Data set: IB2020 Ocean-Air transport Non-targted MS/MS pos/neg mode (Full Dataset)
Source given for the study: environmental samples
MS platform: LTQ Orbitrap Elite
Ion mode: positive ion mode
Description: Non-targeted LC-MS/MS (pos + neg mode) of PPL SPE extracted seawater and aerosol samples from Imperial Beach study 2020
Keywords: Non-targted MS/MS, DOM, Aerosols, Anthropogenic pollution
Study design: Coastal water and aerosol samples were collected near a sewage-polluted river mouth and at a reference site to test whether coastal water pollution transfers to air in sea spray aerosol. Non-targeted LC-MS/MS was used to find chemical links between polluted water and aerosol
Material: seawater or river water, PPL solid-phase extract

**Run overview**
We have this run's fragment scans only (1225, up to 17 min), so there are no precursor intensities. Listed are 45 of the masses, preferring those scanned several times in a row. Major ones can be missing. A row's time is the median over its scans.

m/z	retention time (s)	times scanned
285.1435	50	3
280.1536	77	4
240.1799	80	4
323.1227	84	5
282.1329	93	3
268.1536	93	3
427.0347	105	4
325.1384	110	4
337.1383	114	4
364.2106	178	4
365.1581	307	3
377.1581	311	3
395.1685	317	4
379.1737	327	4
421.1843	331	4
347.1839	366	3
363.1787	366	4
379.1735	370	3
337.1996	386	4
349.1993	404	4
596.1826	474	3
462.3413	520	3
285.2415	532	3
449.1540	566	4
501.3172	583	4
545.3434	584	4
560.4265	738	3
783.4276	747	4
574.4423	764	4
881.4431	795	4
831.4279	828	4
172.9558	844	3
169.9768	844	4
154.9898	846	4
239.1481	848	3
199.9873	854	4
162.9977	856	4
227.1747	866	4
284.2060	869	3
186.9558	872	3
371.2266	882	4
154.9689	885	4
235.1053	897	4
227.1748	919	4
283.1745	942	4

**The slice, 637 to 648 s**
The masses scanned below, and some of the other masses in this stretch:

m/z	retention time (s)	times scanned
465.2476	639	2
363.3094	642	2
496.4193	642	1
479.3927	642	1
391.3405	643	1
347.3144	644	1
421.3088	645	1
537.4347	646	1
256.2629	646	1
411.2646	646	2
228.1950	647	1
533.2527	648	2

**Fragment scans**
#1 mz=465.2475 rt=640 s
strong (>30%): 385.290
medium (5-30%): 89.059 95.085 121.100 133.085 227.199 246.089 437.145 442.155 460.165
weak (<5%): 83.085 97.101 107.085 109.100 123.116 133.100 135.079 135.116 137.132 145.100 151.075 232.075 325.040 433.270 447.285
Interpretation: Ion formula probably C20H42NaO8S+. Confidence 0.68.
Peaks:
  89.059 = C4H9O2+
  95.085 = C7H11+
  109.100 = C8H13+
  121.100 = C9H13+
  133.085 = C6H13O3+
  227.199 = C14H27O2+
  385.290 = C20H42NaO5+ (loss of SO3)

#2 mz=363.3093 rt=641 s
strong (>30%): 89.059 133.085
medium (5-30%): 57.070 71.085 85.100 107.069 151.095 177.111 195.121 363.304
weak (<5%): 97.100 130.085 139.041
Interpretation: [M+H]+ of C20H42O5; a weak lead is 3,6,9,12-Tetraoxatetracosan-1-ol, CCCCCCCCCCCCOCCOCCOCCOCCO or something close to it. Confidence 0.66. Class: Organooxygen compounds.
Peaks:
  57.070 = C4H9+
  71.085 = C5H11+
  85.100 = C6H13+
  107.069 = C4H11O3+
  151.095 = C6H15O4+
  195.121 = C8H19O5+
  363.304 = C20H43O5+ (precursor)

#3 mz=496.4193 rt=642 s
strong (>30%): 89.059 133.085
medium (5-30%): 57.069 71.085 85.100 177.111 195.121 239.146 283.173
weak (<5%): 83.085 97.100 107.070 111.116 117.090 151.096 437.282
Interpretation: C26H58NO7+; most likely C26H54O7 as [M+NH4]+. No structure assigned. Confidence 0.89.
Peaks:
  57.069 = C4H9+
  71.085 = C5H11+
  85.100 = C6H13+
  107.070 = C4H11O3+
  111.116 = C8H15+
  195.121 = C8H19O5+
  239.146 = C10H23O6+
  283.173 = C12H27O7+

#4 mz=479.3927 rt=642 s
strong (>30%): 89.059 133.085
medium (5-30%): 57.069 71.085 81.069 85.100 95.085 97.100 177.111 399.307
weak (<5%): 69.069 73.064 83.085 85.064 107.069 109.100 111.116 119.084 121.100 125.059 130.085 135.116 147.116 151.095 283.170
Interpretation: Elutes with scan 3, and together they fit one molecule, C26H54O7, as [M+NH4]+ there and [M+H]+ here. [M+H]+ of C26H54O7; a weak lead is 3,6,9,12,15,18-Hexaoxadotriacontan-1-ol, CCCCCCCCCCCCCCOCCOCCOCCOCCOCCOCCO or something close to it. Confidence 0.64.
Peaks:
  57.069 = C4H9+
  71.085 = C5H11+
  73.064 = C4H9O+
  81.069 = C6H9+
  83.085 = C6H11+
  85.100 = C6H13+
  95.085 = C7H11+
  97.100 = C7H13+
  109.100 = C8H13+
  135.116 = C10H15+
  399.307 = C23H43O5+

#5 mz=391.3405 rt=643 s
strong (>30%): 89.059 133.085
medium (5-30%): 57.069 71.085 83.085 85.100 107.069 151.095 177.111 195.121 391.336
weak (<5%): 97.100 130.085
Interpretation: [M+H]+ of C22H46O5; a weak lead is 2-[2-[2-(2-tetradecoxyethoxy)ethoxy]ethoxy]ethanol, CCCCCCCCCCCCCCOCCOCCOCCOCCO or something close to it. Confidence 0.64.
Peaks:
  57.069 = C4H9+
  71.085 = C5H11+
  83.085 = C6H11+
  85.100 = C6H13+
  107.069 = C4H11O3+
  151.095 = C6H15O4+
  195.121 = C8H19O5+
  391.336 = C22H47O5+ (precursor)

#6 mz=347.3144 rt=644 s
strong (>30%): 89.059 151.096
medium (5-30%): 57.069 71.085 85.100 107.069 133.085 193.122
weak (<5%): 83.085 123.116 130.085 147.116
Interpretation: Likely 2-[2-(2-tetradecoxyethoxy)ethoxy]ethanol, CCCCCCCCCCCCCCOCCOCCOCCO or a close isomer (C20H42O4, [M+H]+). Confidence 0.70. Class: Organooxygen compounds.
Peaks:
  57.069 = C4H9+
  71.085 = C5H11+
  85.100 = C6H13+
  107.069 = C4H11O3+
  151.096 = C6H15O4+

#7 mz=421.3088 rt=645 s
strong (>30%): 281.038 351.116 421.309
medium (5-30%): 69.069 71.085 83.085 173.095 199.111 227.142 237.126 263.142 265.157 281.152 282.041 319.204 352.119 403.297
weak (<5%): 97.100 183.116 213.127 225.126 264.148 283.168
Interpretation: Ion formula C29H41O2+; adduct and structure open. A better scan would help confirm this.

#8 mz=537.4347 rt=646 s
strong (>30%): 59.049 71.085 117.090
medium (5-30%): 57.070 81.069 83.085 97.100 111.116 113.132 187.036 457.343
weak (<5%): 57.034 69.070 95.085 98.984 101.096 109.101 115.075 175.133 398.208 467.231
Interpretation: C29H61O8+; most likely C29H60O8 as [M+H]+. No structure assigned. Confidence 0.87. Class: Organooxygen compounds.
Chance of each structure for C29H60O8 [M+H]+:
  CCCCCCCCOCC(C)OCC(C)OCC(C)OCC(C)OCC(C)OCC(C)OCC(C)O (in silico): 16%
  something else: 84%
Peaks:
  57.070 = C4H9+
  59.049 = C3H7O+
  69.070 = C5H9+
  71.085 = C5H11+
  81.069 = C6H9+
  83.085 = C6H11+
  95.085 = C7H11+
  97.100 = C7H13+
  101.096 = C6H13O+
  111.116 = C8H15+
  113.132 = C8H17+
  117.090 = C6H13O2+

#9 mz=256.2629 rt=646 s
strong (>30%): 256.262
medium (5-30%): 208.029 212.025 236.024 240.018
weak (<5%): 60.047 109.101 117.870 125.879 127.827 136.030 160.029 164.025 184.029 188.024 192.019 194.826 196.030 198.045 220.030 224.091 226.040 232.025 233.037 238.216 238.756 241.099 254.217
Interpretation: Ion formula probably C16H34NO+. A better scan would help confirm this.

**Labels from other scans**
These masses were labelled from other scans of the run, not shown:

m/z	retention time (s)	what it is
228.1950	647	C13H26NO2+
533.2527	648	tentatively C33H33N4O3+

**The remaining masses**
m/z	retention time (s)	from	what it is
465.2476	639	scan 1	tentatively C20H42NaO8S+
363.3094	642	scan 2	tentatively 3,6,9,12-Tetraoxatetracosan-1-ol or an isomer, C20H42O5 [M+H]+, usually a lab contaminant
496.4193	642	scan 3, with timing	probably [M+NH4]+ of the molecule that gives 479.3927 (tentatively 3,6,9,12,15,18-Hexaoxadotriacontan-1-ol or an isomer), usually a lab contaminant
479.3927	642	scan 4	tentatively 3,6,9,12,15,18-Hexaoxadotriacontan-1-ol or an isomer, C26H54O7 [M+H]+, usually a lab contaminant
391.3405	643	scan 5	tentatively 2-[2-[2-(2-tetradecoxyethoxy)ethoxy]ethoxy]ethanol or an isomer, C22H46O5 [M+H]+, usually a lab contaminant
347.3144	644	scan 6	likely 2-[2-(2-tetradecoxyethoxy)ethoxy]ethanol or an isomer, C20H42O4 [M+H]+, usually a lab contaminant
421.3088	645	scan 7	probably C29H41O2+
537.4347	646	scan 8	probably C29H60O8 [M+H]+
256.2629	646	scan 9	tentatively C16H34NO+
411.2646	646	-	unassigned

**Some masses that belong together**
- At 642 s, 2 masses probably come from one molecule, tentatively 3,6,9,12,15,18-Hexaoxadotriacontan-1-ol or an isomer (C26H54O7), usually a lab contaminant: 479.3927 [M+H]+ and 496.4193 [M+NH4]+.